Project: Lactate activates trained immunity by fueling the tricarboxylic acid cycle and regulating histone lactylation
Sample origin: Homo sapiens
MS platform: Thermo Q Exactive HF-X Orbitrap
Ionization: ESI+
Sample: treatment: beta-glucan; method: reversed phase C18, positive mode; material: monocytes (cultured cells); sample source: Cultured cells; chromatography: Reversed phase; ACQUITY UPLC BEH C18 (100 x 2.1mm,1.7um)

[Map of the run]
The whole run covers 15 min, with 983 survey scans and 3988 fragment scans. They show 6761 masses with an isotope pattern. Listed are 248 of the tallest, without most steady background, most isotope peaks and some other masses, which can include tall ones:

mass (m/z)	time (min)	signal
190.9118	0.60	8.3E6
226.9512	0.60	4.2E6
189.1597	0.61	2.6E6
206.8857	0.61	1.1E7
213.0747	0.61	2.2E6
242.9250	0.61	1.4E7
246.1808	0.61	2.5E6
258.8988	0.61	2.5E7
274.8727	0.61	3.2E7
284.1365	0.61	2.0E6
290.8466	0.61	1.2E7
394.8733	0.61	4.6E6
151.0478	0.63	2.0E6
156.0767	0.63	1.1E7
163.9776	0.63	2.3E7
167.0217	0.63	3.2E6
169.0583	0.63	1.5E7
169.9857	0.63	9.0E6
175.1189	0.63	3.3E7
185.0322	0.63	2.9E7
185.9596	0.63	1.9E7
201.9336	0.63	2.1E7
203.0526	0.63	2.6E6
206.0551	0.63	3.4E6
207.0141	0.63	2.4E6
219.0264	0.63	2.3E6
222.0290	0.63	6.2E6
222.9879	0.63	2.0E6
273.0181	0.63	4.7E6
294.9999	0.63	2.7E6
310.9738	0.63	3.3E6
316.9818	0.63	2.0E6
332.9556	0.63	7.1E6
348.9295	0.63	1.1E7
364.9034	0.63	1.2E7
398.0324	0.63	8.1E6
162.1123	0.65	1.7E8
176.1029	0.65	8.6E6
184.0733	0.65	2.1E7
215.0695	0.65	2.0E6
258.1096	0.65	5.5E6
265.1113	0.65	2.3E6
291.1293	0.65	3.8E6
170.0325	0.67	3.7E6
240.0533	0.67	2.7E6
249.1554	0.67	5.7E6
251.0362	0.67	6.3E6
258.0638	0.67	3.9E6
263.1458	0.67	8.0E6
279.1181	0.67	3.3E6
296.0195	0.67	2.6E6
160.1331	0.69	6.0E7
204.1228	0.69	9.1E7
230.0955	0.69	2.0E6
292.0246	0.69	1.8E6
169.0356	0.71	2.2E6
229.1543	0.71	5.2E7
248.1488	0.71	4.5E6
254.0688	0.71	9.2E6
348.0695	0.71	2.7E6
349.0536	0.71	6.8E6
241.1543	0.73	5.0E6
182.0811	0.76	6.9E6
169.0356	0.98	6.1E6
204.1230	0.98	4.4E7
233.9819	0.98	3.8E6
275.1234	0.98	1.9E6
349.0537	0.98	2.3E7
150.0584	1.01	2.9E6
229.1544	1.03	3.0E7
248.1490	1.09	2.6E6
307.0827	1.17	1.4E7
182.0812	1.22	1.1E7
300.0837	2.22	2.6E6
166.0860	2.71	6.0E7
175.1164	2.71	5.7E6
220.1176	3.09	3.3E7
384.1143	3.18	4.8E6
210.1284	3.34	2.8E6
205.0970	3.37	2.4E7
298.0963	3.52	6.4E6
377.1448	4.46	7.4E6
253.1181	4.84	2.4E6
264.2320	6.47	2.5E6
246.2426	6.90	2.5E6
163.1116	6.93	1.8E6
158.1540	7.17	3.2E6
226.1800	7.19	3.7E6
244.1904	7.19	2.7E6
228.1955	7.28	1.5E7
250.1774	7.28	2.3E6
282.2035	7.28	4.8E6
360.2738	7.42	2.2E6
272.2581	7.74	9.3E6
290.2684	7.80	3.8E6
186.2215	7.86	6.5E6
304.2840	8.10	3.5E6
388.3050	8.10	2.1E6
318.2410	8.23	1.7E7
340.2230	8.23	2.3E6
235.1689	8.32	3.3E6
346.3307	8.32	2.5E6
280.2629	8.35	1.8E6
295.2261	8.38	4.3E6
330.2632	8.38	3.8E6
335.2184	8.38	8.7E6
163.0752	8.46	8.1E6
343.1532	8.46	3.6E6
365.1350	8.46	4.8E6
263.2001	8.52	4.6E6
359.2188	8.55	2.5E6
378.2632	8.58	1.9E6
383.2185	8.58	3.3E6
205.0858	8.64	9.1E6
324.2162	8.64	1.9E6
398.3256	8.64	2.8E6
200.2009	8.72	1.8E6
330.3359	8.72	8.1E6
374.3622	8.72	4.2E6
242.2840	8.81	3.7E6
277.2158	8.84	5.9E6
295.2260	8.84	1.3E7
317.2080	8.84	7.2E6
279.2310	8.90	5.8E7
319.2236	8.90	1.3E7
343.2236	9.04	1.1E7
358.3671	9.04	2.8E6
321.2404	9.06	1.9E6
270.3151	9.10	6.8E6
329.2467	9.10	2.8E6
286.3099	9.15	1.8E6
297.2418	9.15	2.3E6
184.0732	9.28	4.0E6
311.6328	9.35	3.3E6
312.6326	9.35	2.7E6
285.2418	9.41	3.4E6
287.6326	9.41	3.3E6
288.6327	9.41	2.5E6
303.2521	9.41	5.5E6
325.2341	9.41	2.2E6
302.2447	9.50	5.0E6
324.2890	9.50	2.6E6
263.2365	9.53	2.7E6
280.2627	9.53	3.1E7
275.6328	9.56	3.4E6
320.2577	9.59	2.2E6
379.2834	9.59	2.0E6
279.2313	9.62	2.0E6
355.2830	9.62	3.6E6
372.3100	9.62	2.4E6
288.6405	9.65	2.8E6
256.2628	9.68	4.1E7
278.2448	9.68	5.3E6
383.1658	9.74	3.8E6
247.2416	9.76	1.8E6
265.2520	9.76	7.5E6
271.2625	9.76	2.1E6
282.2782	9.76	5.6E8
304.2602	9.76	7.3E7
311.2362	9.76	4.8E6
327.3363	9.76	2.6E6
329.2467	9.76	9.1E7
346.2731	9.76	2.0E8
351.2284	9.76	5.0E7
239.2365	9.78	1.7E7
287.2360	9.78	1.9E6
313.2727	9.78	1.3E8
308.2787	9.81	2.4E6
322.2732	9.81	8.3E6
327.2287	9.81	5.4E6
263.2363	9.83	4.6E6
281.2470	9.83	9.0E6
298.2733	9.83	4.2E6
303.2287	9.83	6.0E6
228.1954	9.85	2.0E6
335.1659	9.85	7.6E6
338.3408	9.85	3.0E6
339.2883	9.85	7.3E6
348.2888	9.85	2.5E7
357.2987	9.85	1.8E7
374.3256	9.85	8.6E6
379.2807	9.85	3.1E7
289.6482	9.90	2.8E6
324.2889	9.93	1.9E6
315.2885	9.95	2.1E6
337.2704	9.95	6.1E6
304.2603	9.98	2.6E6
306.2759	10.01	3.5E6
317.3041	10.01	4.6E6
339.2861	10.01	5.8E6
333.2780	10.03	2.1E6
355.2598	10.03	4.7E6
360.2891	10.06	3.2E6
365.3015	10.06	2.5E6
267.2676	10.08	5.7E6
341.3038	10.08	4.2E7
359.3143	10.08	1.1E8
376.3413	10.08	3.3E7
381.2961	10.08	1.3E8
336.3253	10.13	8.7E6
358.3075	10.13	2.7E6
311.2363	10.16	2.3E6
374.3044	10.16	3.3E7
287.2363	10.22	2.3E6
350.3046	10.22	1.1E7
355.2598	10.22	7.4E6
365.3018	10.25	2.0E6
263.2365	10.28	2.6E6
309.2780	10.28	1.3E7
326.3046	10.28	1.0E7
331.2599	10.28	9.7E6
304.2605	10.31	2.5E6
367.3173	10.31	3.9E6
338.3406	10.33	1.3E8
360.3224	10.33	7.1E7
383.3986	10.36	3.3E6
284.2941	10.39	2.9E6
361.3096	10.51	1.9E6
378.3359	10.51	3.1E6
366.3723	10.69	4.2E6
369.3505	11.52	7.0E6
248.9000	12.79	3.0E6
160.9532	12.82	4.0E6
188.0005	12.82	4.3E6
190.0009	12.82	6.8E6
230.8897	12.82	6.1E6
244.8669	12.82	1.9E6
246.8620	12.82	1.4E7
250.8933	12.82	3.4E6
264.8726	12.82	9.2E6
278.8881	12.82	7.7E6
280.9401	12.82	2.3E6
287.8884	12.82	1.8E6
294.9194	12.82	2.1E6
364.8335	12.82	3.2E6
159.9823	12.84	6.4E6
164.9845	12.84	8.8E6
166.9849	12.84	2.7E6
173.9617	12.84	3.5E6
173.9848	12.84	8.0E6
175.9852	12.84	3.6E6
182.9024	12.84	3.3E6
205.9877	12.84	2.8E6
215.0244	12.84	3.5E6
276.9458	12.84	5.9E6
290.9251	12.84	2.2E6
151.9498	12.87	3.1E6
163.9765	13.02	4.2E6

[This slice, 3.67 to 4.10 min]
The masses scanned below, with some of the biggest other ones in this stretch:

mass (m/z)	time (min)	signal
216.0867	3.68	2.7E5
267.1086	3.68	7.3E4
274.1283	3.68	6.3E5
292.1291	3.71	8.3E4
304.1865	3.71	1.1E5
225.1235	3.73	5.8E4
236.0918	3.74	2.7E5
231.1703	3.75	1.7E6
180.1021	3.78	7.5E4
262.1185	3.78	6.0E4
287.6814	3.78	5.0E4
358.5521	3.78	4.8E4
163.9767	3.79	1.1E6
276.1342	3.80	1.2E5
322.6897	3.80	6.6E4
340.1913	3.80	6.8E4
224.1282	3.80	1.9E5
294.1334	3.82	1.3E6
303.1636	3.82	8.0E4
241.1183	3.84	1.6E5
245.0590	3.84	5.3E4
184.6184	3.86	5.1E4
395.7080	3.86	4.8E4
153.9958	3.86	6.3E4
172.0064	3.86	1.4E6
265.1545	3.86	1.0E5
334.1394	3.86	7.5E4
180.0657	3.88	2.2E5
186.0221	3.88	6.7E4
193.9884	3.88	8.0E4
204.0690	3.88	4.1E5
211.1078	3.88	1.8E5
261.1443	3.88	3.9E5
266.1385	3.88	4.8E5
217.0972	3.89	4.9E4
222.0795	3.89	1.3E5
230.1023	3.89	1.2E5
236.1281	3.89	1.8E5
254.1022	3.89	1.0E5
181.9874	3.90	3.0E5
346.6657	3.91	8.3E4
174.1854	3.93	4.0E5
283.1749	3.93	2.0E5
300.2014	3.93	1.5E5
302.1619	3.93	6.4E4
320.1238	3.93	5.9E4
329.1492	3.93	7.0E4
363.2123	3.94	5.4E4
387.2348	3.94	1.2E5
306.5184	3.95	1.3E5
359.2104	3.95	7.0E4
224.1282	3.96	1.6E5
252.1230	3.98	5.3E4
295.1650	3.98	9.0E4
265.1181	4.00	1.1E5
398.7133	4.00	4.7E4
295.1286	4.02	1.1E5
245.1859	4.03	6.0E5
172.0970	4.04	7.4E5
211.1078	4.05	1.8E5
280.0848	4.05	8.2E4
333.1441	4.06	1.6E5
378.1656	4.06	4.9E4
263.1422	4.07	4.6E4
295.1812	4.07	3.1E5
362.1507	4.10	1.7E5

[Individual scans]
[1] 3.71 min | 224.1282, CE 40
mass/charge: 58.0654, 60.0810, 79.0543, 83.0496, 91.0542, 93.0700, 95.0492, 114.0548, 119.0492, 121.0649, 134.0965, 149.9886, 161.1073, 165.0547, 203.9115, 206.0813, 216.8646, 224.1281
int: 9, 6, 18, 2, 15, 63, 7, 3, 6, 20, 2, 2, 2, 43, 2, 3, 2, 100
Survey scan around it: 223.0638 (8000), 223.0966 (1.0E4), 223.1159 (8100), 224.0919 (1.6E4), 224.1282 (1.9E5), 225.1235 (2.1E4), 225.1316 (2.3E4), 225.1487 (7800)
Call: Ion formula C12H18NO3+; adduct and structure open. Confidence 1.00.
Assigned peaks:
224.1281 = C12H18NO3+ precursor
165.0547 = C9H9O3+ loss of C3H9N
121.0649 = C8H9O+
119.0492 = C8H7O+
114.0548 = C5H8NO2+
95.0492 = C6H7O+
93.0700 = C7H9+
91.0542 = C7H7+
79.0543 = C6H7+
60.0810 = C3H10N+
58.0654 = C3H8N+
Possible structures for C12H18NO3 [M]+ (probability):
10% tyrosine betaine, C[N+](C)(C)C(Cc1ccc(O)cc1)C(=O)O
5% C[N+](C)(C)CC(OC(=O)O)c1ccccc1 (in silico)
85% none of these

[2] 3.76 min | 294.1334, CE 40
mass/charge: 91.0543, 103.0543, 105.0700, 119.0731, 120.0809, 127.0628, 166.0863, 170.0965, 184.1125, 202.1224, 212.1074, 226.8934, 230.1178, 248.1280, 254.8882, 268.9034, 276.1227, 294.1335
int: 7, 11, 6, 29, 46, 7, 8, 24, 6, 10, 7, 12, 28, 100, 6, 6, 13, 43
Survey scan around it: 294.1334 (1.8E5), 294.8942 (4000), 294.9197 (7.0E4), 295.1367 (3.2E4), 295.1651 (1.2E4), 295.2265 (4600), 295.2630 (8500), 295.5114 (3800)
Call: Likely formula C15H19NO5 ([M+H]+, ion C15H20NO5+). Confidence 0.93. Likely class: Carboxylic acids and derivatives.
Assigned peaks:
294.1335 = C15H20NO5+ precursor
276.1227 = C15H18NO4+ loss of H2O
248.1280 = C14H18NO3+ loss of CH2O2
230.1178 = C14H16NO2+ loss of CH2O2 + H2O
212.1074 = C14H14NO+
202.1224 = C13H16NO+ loss of C2H4O4
184.1125 = C13H14N+
170.0965 = C12H12N+
166.0863 = C9H12NO2+
120.0809 = C8H10N+
119.0731 = C8H9N+•
105.0700 = C8H9+
103.0543 = C8H7+
91.0543 = C7H7+

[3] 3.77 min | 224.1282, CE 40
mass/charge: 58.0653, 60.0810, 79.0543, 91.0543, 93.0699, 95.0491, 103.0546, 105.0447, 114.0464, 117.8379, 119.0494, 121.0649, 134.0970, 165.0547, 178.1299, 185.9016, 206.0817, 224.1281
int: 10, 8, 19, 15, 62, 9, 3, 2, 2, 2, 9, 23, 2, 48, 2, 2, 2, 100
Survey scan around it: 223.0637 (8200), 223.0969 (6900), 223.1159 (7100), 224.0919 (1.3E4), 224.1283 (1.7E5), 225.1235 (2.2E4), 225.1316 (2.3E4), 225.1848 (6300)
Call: Ion formula C12H18NO3+; adduct and structure open. Confidence 1.00.
Assigned peaks:
224.1281 = C12H18NO3+ precursor
165.0547 = C9H9O3+ loss of C3H9N
121.0649 = C8H9O+
119.0494 = C8H7O+
103.0546 = C8H7+
95.0491 = C6H7O+
93.0699 = C7H9+
91.0543 = C7H7+
79.0543 = C6H7+
60.0810 = C3H10N+
58.0653 = C3H8N+
Possible structures for C12H18NO3 [M]+ (probability):
10% tyrosine betaine, C[N+](C)(C)C(Cc1ccc(O)cc1)C(=O)O
5% C[N+](C)(C)CC(OC(=O)O)c1ccccc1 (in silico)
85% none of these

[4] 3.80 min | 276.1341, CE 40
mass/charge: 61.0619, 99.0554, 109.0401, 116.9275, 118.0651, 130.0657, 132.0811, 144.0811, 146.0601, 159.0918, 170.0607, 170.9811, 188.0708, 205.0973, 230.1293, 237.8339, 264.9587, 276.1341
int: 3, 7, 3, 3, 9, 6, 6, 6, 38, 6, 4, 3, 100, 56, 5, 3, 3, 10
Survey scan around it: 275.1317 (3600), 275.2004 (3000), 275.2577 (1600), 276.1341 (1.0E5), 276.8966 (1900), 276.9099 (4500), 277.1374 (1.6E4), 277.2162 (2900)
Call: Likely Alanyl-tryptophan, CC(N)C(=O)NC(Cc1c[nH]c2ccccc12)C(=O)O or a close isomer (C14H17N3O3, [M+H]+). Confidence 0.72. Likely class: Carboxylic acids and derivatives.
Assigned peaks:
276.1341 = C14H18N3O3+ precursor
230.1293 = C13H16N3O+ loss of CH2O2
205.0973 = C11H13N2O2+ loss of C3H5NO
188.0708 = C11H10NO2+ loss of C3H8N2O
159.0918 = C10H11N2+
146.0601 = C9H8NO+
144.0811 = C10H10N+
132.0811 = C9H10N+
130.0657 = C9H8N+
118.0651 = C8H8N+
99.0554 = C4H7N2O+

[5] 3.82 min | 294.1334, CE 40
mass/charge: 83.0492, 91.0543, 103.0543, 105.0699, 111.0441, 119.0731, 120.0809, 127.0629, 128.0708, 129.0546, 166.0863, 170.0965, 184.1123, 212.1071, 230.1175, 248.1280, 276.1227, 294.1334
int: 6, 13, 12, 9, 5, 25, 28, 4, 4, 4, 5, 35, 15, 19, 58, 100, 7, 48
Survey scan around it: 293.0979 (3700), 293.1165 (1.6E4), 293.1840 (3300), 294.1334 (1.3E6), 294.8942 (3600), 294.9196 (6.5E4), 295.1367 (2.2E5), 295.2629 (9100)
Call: Likely formula C15H19NO5 ([M+H]+, ion C15H20NO5+). Confidence 0.93. Likely class: Carboxylic acids and derivatives.
Assigned peaks:
294.1334 = C15H20NO5+ precursor
276.1227 = C15H18NO4+ loss of H2O
248.1280 = C14H18NO3+ loss of CH2O2
230.1175 = C14H16NO2+ loss of CH2O2 + H2O
212.1071 = C14H14NO+
184.1123 = C13H14N+
170.0965 = C12H12N+
166.0863 = C9H12NO2+
129.0546 = C6H9O3+
128.0708 = C6H10NO2+
120.0809 = C8H10N+
119.0731 = C8H9N+•
111.0441 = C6H7O2+
105.0699 = C8H9+
103.0543 = C8H7+
91.0543 = C7H7+
83.0492 = C5H7O+

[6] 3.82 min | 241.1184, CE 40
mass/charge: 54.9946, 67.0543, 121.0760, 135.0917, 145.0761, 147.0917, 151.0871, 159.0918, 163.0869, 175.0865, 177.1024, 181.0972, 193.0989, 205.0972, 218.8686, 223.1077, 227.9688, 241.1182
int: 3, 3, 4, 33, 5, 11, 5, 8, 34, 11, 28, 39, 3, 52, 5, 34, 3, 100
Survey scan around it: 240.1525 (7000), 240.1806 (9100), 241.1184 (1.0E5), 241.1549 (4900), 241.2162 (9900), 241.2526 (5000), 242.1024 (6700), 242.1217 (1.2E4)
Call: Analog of Palythazine (OCC1Cc2nc3c(nc2CO1)CC(CO)OC3); mass difference -12.0000, -C. So [M+H]+ of C11H16N2O4. The scaffold is a hypothesis.
Assigned peaks:
241.1182 = C11H17N2O4+ precursor
223.1077 = C11H15N2O3+ loss of H2O
205.0972 = C11H13N2O2+ loss of 2 H2O
181.0972 = C9H13N2O2+ loss of C2H4O2
177.1024 = C10H13N2O+ loss of CH2O2 + H2O
175.0865 = C10H11N2O+
163.0869 = C9H11N2O+ loss of C2H6O3
159.0918 = C10H11N2+
147.0917 = C9H11N2+ loss of C2H6O4
145.0761 = C9H9N2+
135.0917 = C8H11N2+

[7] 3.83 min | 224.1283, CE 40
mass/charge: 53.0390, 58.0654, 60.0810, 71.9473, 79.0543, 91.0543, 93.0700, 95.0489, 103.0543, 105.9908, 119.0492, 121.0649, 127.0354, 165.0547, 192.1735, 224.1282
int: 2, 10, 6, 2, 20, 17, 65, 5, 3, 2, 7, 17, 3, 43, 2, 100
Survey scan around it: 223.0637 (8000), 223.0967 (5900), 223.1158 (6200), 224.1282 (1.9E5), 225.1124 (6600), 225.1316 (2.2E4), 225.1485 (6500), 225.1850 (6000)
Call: Ion formula C12H18NO3+; adduct and structure open. Confidence 1.00.
Assigned peaks:
224.1282 = C12H18NO3+ precursor
165.0547 = C9H9O3+ loss of C3H9N
121.0649 = C8H9O+
119.0492 = C8H7O+
103.0543 = C8H7+
95.0489 = C6H7O+
93.0700 = C7H9+
91.0543 = C7H7+
79.0543 = C6H7+
60.0810 = C3H10N+
58.0654 = C3H8N+
Possible structures for C12H18NO3 [M]+ (probability):
10% tyrosine betaine, C[N+](C)(C)C(Cc1ccc(O)cc1)C(=O)O
5% C[N+](C)(C)CC(OC(=O)O)c1ccccc1 (in silico)
85% none of these

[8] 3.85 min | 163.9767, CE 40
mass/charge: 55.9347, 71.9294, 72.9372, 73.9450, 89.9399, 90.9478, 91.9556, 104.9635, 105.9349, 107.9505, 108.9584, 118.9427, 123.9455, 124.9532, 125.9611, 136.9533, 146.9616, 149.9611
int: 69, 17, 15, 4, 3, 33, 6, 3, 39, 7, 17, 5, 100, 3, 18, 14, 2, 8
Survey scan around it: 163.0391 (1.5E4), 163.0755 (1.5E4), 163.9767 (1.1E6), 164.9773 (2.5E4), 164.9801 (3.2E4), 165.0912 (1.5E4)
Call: Likely inorganic or metal-containing ion. Confidence 0.80.

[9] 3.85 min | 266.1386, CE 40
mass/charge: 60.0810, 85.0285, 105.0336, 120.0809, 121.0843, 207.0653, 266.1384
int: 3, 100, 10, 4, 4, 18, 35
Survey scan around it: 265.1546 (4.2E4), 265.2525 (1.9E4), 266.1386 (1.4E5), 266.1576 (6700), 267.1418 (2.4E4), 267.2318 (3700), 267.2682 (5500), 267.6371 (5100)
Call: Benzoyl-carnitine, C14H20NO4, [M]+, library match (level 2). SMILES C[N+](C)(C)CC(CC(=O)O)OC(=O)c1ccccc1. (Benzene and substituted derivatives).
Assigned peaks:
266.1384 = C14H20NO4+ precursor
207.0653 = C11H11O4+ (piece *CC(CC(=O)O)OC(=O)c1ccccc1)
105.0336 = C7H5O+ benzoyl
85.0285 = C4H5O2+ acylcarnitine marker
60.0810 = C3H10N+ protonated trimethylamine

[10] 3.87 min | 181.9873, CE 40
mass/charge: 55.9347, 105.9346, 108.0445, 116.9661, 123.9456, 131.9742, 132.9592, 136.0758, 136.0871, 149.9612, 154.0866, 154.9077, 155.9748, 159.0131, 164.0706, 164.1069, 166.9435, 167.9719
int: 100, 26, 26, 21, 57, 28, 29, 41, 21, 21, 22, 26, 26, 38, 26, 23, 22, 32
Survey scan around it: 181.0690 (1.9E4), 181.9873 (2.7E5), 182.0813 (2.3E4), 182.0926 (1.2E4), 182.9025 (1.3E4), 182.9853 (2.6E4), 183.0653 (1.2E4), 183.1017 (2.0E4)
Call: Likely inorganic or metal-containing ion. Confidence 0.80.

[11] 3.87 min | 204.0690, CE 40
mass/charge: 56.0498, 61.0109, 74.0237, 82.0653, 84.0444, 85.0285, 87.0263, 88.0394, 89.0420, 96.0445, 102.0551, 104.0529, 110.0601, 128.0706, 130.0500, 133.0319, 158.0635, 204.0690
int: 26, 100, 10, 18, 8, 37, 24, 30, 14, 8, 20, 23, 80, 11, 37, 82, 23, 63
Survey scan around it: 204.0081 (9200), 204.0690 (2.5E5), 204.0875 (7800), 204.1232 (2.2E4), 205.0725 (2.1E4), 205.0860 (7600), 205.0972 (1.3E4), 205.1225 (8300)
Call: Ion formula probably C8H14NO3S+. Confidence 0.74. Likely class: Carboxylic acids and derivatives.
Assigned peaks:
204.0690 = C8H14NO3S+ precursor
158.0635 = C7H12NOS+ loss of CH2O2
133.0319 = C5H9O2S+ loss of C3H5NO
130.0500 = C5H8NO3+ loss of C3H6S
128.0706 = C6H10NO2+ loss of C2H4OS
110.0601 = C6H8NO+ loss of C2H6O2S
104.0529 = C4H10NS+
102.0551 = C4H8NO2+
96.0445 = C5H6NO+
88.0394 = C3H6NO2+
87.0263 = C4H7S+
85.0285 = C4H5O2+
84.0444 = C4H6NO+
82.0653 = C5H8N+
74.0237 = C2H4NO2+
61.0109 = C2H5S+
56.0498 = C3H6N+

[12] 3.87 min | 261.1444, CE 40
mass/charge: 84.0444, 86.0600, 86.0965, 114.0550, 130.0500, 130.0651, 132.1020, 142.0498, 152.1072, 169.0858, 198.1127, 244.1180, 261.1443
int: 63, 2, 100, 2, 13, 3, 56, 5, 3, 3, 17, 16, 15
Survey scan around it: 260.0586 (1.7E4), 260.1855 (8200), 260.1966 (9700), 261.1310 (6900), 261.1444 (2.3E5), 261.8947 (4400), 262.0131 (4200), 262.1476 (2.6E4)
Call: [M+H]+ of gamma-Glutamylleucine (C11H20N2O5); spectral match. CC(C)CC(NC(=O)CCC(N)C(=O)O)C(=O)O No standard was run, so an isomer is possible. Belongs to Organic acids and derivatives / Carboxylic acids and derivatives.
Assigned peaks:
261.1443 = C11H21N2O5+ precursor
244.1180 = C11H18NO5+ loss of NH3
198.1127 = C10H16NO3+ loss of CH5NO2
169.0858 = C9H13O3+ loss of C2H8N2O2
152.1072 = C9H14NO+
142.0498 = C6H8NO3+
132.1020 = C6H14NO2+
130.0500 = C5H8NO3+
86.0965 = C5H12N+
86.0600 = C4H8NO+
84.0444 = C4H6NO+

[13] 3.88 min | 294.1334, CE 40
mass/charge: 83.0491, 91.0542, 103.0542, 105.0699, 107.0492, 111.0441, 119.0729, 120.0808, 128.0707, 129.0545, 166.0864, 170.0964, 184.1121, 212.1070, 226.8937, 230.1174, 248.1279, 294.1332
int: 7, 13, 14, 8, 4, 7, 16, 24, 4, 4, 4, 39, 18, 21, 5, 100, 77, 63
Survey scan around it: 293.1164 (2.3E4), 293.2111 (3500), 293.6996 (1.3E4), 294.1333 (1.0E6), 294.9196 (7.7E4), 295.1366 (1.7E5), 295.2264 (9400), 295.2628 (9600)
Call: Likely formula C15H19NO5 ([M+H]+, ion C15H20NO5+). Confidence 0.92. Likely class: Carboxylic acids and derivatives.
Assigned peaks:
294.1332 = C15H20NO5+ precursor
248.1279 = C14H18NO3+ loss of CH2O2
230.1174 = C14H16NO2+ loss of CH2O2 + H2O
212.1070 = C14H14NO+
184.1121 = C13H14N+
170.0964 = C12H12N+
166.0864 = C9H12NO2+
129.0545 = C6H9O3+
128.0707 = C6H10NO2+
120.0808 = C8H10N+
119.0729 = C8H9N+•
111.0441 = C6H7O2+
107.0492 = C7H7O+
105.0699 = C8H9+
103.0542 = C8H7+
91.0542 = C7H7+
83.0491 = C5H7O+

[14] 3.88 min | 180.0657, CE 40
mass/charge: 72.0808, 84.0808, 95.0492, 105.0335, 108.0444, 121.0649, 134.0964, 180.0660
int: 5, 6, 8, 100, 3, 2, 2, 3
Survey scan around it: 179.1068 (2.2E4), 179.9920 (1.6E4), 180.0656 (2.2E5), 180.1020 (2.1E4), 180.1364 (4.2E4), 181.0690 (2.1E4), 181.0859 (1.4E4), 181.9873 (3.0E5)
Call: Ion formula C9H10NO3+; adduct and structure open. Confidence 1.00. Likely class: Benzene and substituted derivatives.
Assigned peaks:
180.0660 = C9H10NO3+ precursor
105.0335 = C7H5O+ loss of C2H5NO2
95.0492 = C6H7O+ loss of C3H3NO2

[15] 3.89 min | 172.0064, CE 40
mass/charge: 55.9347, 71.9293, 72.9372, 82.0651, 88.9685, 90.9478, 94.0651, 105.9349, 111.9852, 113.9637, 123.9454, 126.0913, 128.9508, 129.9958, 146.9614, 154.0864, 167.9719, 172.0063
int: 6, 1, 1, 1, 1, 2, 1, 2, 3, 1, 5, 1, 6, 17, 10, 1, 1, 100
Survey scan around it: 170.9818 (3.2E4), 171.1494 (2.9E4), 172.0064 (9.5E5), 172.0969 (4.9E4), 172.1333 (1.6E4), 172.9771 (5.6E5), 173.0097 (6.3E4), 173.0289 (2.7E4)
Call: Likely inorganic or metal-containing ion. Confidence 0.80.

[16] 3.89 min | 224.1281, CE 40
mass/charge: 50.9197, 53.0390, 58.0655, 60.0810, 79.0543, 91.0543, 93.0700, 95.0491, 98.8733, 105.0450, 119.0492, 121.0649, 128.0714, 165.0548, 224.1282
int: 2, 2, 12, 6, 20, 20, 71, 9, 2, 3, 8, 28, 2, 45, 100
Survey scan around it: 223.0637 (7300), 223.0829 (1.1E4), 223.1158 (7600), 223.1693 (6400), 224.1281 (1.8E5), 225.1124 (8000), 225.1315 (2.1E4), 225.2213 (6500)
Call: Ion formula C12H18NO3+; adduct and structure open. Confidence 1.00.
Assigned peaks:
224.1282 = C12H18NO3+ precursor
165.0548 = C9H9O3+ loss of C3H9N
121.0649 = C8H9O+
119.0492 = C8H7O+
95.0491 = C6H7O+
93.0700 = C7H9+
91.0543 = C7H7+
79.0543 = C6H7+
60.0810 = C3H10N+
58.0655 = C3H8N+
Possible structures for C12H18NO3 [M]+ (probability):
10% tyrosine betaine, C[N+](C)(C)C(Cc1ccc(O)cc1)C(=O)O
5% C[N+](C)(C)CC(OC(=O)O)c1ccccc1 (in silico)
85% none of these

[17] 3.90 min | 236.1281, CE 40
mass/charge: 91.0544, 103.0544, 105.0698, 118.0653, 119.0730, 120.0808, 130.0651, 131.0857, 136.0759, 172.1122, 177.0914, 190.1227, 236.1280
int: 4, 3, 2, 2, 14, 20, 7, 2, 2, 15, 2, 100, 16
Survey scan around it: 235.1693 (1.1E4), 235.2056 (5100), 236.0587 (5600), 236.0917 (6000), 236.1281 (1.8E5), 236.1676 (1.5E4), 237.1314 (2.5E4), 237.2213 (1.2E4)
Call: Likely formula C13H17NO3 ([M+H]+, ion C13H18NO3+). Confidence 0.98. Likely class: Carboxylic acids and derivatives.
Assigned peaks:
236.1280 = C13H18NO3+ precursor
190.1227 = C12H16NO+ loss of CH2O2
172.1122 = C12H14N+ loss of CH2O2 + H2O
130.0651 = C9H8N+
120.0808 = C8H10N+
119.0730 = C8H9N+•
91.0544 = C7H7+
Possible structures for C13H17NO3 [M+H]+ (probability):
19% CC(=O)C(C)NC(Cc1ccccc1)C(=O)O (in silico)
81% none of these

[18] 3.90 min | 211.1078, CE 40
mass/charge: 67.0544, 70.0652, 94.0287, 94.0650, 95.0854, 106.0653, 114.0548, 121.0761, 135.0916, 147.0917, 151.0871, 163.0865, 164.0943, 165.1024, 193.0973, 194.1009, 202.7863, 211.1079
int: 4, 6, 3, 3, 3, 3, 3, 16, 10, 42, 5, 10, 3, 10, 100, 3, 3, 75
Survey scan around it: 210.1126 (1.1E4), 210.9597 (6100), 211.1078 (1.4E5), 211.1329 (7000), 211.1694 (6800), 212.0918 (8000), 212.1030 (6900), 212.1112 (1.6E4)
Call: Likely formula C10H14N2O3 ([M+H]+, ion C10H15N2O3+). Confidence 0.88.
Assigned peaks:
211.1079 = C10H15N2O3+ precursor
193.0973 = C10H13N2O2+ loss of H2O
165.1024 = C9H13N2O+ loss of CH2O2
163.0865 = C9H11N2O+ loss of CH4O2
151.0871 = C8H11N2O+ loss of C2H4O2
147.0917 = C9H11N2+ loss of CH2O2 + H2O
135.0916 = C8H11N2+ loss of C2H4O3
121.0761 = C7H9N2+ loss of C3H6O3
70.0652 = C4H8N+

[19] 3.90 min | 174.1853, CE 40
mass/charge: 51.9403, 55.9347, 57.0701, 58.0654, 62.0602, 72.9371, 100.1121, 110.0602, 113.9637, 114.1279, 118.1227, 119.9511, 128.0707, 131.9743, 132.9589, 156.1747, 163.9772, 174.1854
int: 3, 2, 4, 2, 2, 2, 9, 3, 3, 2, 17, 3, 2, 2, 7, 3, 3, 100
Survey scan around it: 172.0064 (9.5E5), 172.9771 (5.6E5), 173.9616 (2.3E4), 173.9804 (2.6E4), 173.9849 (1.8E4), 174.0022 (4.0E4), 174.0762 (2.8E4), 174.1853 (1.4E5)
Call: Ion formula probably C10H24NO+. Confidence 0.80. The spectrum may be mixed.
Assigned peaks:
174.1854 = C10H24NO+ precursor
156.1747 = C10H22N+ loss of H2O
118.1227 = C6H16NO+ loss of C4H8
114.1279 = C7H16N+ loss of C3H8O
100.1121 = C6H14N+ loss of C4H10O
62.0602 = C2H8NO+
58.0654 = C3H8N+
57.0701 = C4H9+
Possible structures (probability):
38% 2-(dibutylamino)ethanol, CCCCN(CCO)CCCC as [M+H]+
9% butyl-diethyl-(2-hydroxyethyl)azanium, CCCC[N+](CC)(CC)CCO as [M]+
6% butyl-(2-hydroxybutyl)-dimethylazanium, CCCC[N+](C)(C)CC(O)CC as [M]+
47% none of these

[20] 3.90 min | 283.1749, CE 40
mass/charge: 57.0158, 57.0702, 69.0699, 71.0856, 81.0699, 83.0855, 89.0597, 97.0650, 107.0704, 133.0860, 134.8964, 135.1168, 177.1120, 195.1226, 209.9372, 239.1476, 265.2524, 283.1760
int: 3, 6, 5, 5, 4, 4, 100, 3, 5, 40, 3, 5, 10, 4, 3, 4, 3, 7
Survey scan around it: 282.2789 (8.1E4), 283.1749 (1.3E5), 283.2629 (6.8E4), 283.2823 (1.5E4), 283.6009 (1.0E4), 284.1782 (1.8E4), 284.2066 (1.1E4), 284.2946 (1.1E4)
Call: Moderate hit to Hexaethylene glycol, O(CCOCCO)CCOCCOCCOCCO; C12H26O7 as [M+H]+. The formula is firmer than the structure. Class: Organic oxygen compounds > Organooxygen compounds.
Assigned peaks:
283.1760 = C12H27O7+ precursor
195.1226 = C8H19O5+ loss of C4H8O2
177.1120 = C8H17O4+
133.0860 = C6H13O3+
89.0597 = C4H9O2+

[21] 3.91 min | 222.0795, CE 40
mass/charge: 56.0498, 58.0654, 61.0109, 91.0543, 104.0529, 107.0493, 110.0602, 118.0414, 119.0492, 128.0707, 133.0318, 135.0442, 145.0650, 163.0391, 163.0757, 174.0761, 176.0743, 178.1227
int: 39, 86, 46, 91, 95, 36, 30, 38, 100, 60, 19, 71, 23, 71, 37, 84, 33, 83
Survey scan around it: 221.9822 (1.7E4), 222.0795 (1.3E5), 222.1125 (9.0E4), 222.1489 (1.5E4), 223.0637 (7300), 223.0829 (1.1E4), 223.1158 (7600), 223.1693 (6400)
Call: Ion formula probably C8H16NO4S+. Confidence 0.88. Likely class: Carboxylic acids and derivatives. The spectrum may be mixed.
Assigned peaks:
176.0743 = C7H14NO2S+ loss of CH2O2
174.0761 = C7H12NO4+ loss of CH4S
135.0442 = C8H7O2+
133.0318 = C5H9O2S+ loss of C3H7NO2
128.0707 = C6H10NO2+ loss of C2H6O2S
119.0492 = C8H7O+
118.0414 = C8H6O+•
110.0602 = C6H8NO+
107.0493 = C7H7O+
104.0529 = C4H10NS+
91.0543 = C7H7+
61.0109 = C2H5S+
58.0654 = C3H8N+
56.0498 = C3H6N+
Possible structures for C8H15NO4S [M+H]+ (probability):
8% 2-(ethoxycarbonylamino)-4-methylsulfanylbutanoic acid, CCOC(=O)NC(CCSC)C(=O)O
5% N-lactoyl-Methionine, CSCCC(NC(=O)C(C)O)C(=O)O
4% 2-[(2-methoxyacetyl)amino]-4-methylsulfanylbutanoic acid, COCC(=O)NC(CCSC)C(=O)O
83% none of these

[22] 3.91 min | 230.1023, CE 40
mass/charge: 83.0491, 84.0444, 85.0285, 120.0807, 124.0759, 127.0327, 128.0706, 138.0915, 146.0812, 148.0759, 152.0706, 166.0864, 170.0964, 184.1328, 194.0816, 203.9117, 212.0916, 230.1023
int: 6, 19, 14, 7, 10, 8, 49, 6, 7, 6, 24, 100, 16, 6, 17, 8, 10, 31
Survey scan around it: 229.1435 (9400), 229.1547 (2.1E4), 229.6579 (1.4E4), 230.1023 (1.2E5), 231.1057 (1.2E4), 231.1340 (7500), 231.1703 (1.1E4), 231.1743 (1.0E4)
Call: Ion formula C10H16NO5+; adduct and structure open. Possibly formed in the source. Confidence 0.99.
Assigned peaks:
230.1023 = C10H16NO5+ precursor
212.0916 = C10H14NO4+ loss of H2O
194.0816 = C10H12NO3+ loss of 2 H2O
166.0864 = C9H12NO2+ loss of CH2O2 + H2O
152.0706 = C8H10NO2+ loss of C2H6O3
148.0759 = C9H10NO+
146.0812 = C6H12NO3+ loss of C4H4O2
138.0915 = C8H12NO+ loss of C2H4O4
128.0706 = C6H10NO2+
124.0759 = C7H10NO+
120.0807 = C8H10N+
85.0285 = C4H5O2+
84.0444 = C4H6NO+
83.0491 = C5H7O+

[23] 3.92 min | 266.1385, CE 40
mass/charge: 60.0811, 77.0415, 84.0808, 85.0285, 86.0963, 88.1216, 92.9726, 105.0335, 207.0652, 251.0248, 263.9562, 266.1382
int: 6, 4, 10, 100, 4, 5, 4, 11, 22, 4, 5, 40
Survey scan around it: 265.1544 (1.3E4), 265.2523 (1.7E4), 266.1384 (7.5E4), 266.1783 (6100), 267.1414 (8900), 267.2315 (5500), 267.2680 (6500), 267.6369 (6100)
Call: Ion formula C14H20NO4+; adduct and structure open. Confidence 1.00.
Assigned peaks:
266.1382 = C14H20NO4+ precursor
207.0652 = C11H11O4+ loss of C3H9N
105.0335 = C7H5O+
86.0963 = C5H12N+
85.0285 = C4H5O2+
84.0808 = C5H10N+
60.0811 = C3H10N+

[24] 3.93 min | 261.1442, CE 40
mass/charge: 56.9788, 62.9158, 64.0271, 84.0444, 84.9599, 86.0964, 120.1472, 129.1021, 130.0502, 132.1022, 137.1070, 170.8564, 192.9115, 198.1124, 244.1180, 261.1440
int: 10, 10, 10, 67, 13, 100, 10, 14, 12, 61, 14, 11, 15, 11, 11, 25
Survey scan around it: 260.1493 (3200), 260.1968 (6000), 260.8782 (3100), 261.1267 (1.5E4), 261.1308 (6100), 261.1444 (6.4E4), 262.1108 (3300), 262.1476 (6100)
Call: [M+H]+ of C11H20N2O5. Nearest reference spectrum gamma-Glutamylleucine, CC(C)CC(NC(=O)CCC(N)C(=O)O)C(=O)O; the fit is partial, so an isomer is as likely. (Organic acids and derivatives > Carboxylic acids and derivatives).
Assigned peaks:
261.1440 = C11H21N2O5+ precursor
244.1180 = C11H18NO5+ loss of NH3
198.1124 = C10H16NO3+ loss of CH5NO2
132.1022 = C6H14NO2+
130.0502 = C5H8NO3+
86.0964 = C5H12N+
84.0444 = C4H6NO+

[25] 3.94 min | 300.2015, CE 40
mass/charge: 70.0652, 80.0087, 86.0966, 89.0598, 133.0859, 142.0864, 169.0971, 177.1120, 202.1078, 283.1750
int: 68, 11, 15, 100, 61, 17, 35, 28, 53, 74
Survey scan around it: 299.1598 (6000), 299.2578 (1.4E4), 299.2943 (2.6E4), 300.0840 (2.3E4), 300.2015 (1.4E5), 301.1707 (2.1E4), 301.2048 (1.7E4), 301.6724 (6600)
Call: Comes out with scan 20, and the two masses fit one molecule, C12H26O7, as [M+H]+ there and [M+NH4]+ here. So this ion is probably C12H30NO7+.
Assigned peaks:
283.1750 = C12H27O7+ loss of NH3
202.1078 = C9H16NO4+
133.0859 = C6H13O3+
89.0598 = C4H9O2+

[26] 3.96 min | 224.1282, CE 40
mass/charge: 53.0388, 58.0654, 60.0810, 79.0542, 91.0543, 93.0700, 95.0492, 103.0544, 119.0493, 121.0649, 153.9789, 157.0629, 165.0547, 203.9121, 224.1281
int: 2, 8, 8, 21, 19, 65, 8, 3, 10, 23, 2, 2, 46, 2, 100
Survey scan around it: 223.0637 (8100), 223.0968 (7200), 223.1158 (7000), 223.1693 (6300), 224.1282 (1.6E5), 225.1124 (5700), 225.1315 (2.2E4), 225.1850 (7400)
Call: Ion formula C12H18NO3+; adduct and structure open. Confidence 1.00.
Assigned peaks:
224.1281 = C12H18NO3+ precursor
165.0547 = C9H9O3+ loss of C3H9N
121.0649 = C8H9O+
119.0493 = C8H7O+
103.0544 = C8H7+
95.0492 = C6H7O+
93.0700 = C7H9+
91.0543 = C7H7+
79.0542 = C6H7+
60.0810 = C3H10N+
58.0654 = C3H8N+
Possible structures for C12H18NO3 [M]+ (probability):
10% tyrosine betaine, C[N+](C)(C)C(Cc1ccc(O)cc1)C(=O)O
5% C[N+](C)(C)CC(OC(=O)O)c1ccccc1 (in silico)
85% none of these

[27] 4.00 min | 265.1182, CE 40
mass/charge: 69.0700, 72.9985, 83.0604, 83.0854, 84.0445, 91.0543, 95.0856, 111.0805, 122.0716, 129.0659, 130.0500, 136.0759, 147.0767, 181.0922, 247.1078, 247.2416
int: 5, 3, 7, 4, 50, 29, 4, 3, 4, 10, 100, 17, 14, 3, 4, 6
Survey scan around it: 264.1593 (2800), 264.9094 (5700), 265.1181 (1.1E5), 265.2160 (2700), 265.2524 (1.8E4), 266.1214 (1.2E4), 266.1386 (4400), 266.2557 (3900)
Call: Level 2: Phenylacetylglutamine | C13H16N2O4 | [M+H]+ | N=C(O)CCC(N=C(O)Cc1ccccc1)C(=O)O Regioisomers cannot be ruled out by MS2. Class: Carboxylic acids and derivatives.
Assigned peaks:
147.0767 = C5H11N2O3+
136.0759 = C8H10NO+ (piece *N=C(O)Cc1ccccc1)
130.0500 = C5H8NO3+ (piece *C(CCC(=N)O)C(=O)O)
129.0659 = C5H9N2O2+
91.0543 = C7H7+ benzyl/tropylium
84.0445 = C4H6NO+
83.0604 = C4H7N2+

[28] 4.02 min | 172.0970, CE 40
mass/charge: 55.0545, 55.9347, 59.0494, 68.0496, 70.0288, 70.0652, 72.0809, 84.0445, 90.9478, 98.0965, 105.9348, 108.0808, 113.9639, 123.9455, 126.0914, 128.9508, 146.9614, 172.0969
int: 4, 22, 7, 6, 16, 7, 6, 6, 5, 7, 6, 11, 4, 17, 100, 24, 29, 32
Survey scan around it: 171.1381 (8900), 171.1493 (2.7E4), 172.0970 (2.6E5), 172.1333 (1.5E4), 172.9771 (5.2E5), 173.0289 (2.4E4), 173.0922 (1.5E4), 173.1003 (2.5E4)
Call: Ion formula C8H14NO3+; adduct and structure open. Confidence 0.99.
Assigned peaks:
172.0969 = C8H14NO3+ precursor
126.0914 = C7H12NO+ loss of CH2O2
108.0808 = C7H10N+ loss of CH2O2 + H2O
98.0965 = C6H12N+ loss of C2H2O3
84.0445 = C4H6NO+ loss of C4H8O2
72.0809 = C4H10N+
70.0652 = C4H8N+
70.0288 = C3H4NO+
68.0496 = C4H6N+
59.0494 = C3H7O+

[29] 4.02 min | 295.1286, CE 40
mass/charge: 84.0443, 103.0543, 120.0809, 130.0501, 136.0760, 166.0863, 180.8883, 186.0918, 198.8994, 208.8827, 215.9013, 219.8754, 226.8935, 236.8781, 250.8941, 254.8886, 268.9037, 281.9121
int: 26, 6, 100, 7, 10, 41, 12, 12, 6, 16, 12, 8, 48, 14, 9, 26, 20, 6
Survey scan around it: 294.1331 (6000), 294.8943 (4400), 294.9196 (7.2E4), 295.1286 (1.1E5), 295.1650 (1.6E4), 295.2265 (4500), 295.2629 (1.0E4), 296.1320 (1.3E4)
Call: Tentatively Glutamylphenylalanine, NC(CCC(=O)NC(Cc1ccccc1)C(=O)O)C(=O)O (C14H18N2O5, [M+H]+). Confidence 0.58. Likely class: Carboxylic acids and derivatives. The spectrum may be mixed.
Assigned peaks:
186.0918 = C12H12NO+
166.0863 = C9H12NO2+
136.0760 = C8H10NO+
130.0501 = C5H8NO3+
120.0809 = C8H10N+
103.0543 = C8H7+
84.0443 = C4H6NO+
Possible structures for C14H18N2O5 [M+H]+ (probability):
58% Glutamylphenylalanine, NC(CCC(=O)NC(Cc1ccccc1)C(=O)O)C(=O)O
42% none of these

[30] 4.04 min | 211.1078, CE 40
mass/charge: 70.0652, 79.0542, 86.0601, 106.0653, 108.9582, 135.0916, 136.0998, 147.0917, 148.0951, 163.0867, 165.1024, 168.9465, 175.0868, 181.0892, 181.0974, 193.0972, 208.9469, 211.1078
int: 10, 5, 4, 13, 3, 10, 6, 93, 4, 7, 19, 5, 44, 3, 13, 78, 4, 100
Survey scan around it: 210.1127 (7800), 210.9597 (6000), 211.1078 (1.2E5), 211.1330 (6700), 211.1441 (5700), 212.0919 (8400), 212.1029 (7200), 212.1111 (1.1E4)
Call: Likely formula C10H14N2O3 ([M+H]+, ion C10H15N2O3+). Confidence 0.90.
Assigned peaks:
211.1078 = C10H15N2O3+ precursor
193.0972 = C10H13N2O2+ loss of H2O
181.0974 = C9H13N2O2+ loss of CH2O
175.0868 = C10H11N2O+ loss of 2 H2O
165.1024 = C9H13N2O+ loss of CH2O2
163.0867 = C9H11N2O+ loss of CH4O2
147.0917 = C9H11N2+ loss of CH2O2 + H2O
135.0916 = C8H11N2+ loss of C2H4O3
106.0653 = C7H8N+
86.0601 = C4H8NO+
79.0542 = C6H7+
70.0652 = C4H8N+

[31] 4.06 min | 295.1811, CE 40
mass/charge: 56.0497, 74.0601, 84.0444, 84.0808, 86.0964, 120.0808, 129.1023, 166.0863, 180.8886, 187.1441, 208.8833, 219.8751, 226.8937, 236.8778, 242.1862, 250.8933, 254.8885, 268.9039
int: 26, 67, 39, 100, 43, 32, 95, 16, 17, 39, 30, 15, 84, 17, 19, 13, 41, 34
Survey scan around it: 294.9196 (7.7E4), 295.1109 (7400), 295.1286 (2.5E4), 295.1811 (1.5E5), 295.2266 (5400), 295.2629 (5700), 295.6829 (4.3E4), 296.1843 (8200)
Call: Fragments with one fitting formula: 129.1023 C6H13N2O+, 120.0808 C8H10N+, 86.0964 C5H12N+, 84.0808 C5H10N+, 84.0444 C4H6NO+, 74.0601 C3H8NO+, 56.0497 C3H6N+. Often a marker: 120.0808 (phenylalanine immonium), 86.0964 (leucine or isoleucine immonium), 84.0808 (lysine or pipecolate immonium); isomers are possible. The spectrum may be mixed.

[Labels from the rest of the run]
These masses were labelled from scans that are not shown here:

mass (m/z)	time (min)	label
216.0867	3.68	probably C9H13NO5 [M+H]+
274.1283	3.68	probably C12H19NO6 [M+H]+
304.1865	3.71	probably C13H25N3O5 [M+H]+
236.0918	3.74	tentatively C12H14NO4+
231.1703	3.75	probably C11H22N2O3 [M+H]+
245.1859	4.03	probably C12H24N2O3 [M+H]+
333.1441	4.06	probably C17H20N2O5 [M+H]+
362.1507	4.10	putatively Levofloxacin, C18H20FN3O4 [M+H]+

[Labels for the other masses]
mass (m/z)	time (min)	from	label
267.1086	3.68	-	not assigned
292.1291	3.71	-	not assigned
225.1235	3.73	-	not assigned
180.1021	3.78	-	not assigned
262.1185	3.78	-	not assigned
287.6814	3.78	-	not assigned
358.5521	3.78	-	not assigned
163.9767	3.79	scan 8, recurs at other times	probably an inorganic or metal-containing ion (perhaps background, or a peak's tail)
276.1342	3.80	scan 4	likely Alanyl-tryptophan or an isomer, C14H17N3O3 [M+H]+
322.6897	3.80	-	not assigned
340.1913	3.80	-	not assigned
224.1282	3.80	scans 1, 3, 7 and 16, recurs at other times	C12H18NO3+ (perhaps background, or a peak's tail)
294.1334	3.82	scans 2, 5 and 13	probably C15H19NO5 [M+H]+
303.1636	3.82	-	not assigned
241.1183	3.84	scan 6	probably C11H16N2O4 [M+H]+
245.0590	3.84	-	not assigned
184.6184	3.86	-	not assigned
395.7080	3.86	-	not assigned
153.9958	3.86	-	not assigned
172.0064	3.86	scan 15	probably an inorganic or metal-containing ion
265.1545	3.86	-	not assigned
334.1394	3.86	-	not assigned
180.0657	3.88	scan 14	C9H10NO3+
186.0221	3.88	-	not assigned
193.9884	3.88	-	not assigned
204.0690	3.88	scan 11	tentatively C8H14NO3S+
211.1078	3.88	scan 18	probably C10H14N2O3 [M+H]+
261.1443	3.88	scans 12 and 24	putatively gamma-Glutamylleucine or an isomer, C11H20N2O5 [M+H]+
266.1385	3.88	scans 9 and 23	putatively Benzoyl-carnitine, C14H20NO4 [M]+
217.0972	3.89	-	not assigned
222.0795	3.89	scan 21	tentatively C8H16NO4S+ (the spectrum may be mixed)
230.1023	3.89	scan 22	C10H16NO5+
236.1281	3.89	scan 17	probably C13H17NO3 [M+H]+
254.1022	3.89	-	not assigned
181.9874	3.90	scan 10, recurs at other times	probably an inorganic or metal-containing ion (perhaps background, or a peak's tail)
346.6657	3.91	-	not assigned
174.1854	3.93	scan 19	tentatively C10H24NO+ (the spectrum may be mixed)
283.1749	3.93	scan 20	tentatively Hexaethylene glycol or an isomer, C12H26O7 [M+H]+, usually a lab contaminant
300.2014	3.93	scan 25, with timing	probably [M+NH4]+ of the molecule that gives 283.1749 (tentatively Hexaethylene glycol or an isomer), usually a lab contaminant
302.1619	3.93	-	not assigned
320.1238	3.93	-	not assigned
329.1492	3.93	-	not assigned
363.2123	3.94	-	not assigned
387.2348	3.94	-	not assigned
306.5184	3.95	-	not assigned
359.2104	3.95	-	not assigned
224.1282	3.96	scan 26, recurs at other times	C12H18NO3+ (perhaps background, or a peak's tail)
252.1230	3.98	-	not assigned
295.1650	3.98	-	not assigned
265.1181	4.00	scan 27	putatively Phenylacetylglutamine, C13H16N2O4 [M+H]+
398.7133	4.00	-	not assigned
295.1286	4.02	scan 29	tentatively Glutamylphenylalanine, C14H18N2O5 [M+H]+ (the spectrum may be mixed)
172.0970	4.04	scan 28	C8H14NO3+
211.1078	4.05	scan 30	probably C10H14N2O3 [M+H]+
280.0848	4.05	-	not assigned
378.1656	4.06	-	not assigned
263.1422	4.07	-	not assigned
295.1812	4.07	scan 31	not assigned

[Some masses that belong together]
- At 3.93 min, 2 masses probably come from one molecule, tentatively Hexaethylene glycol or an isomer (C12H26O7), usually a lab contaminant: 283.1749 [M+H]+ and 300.2014 [M+NH4]+.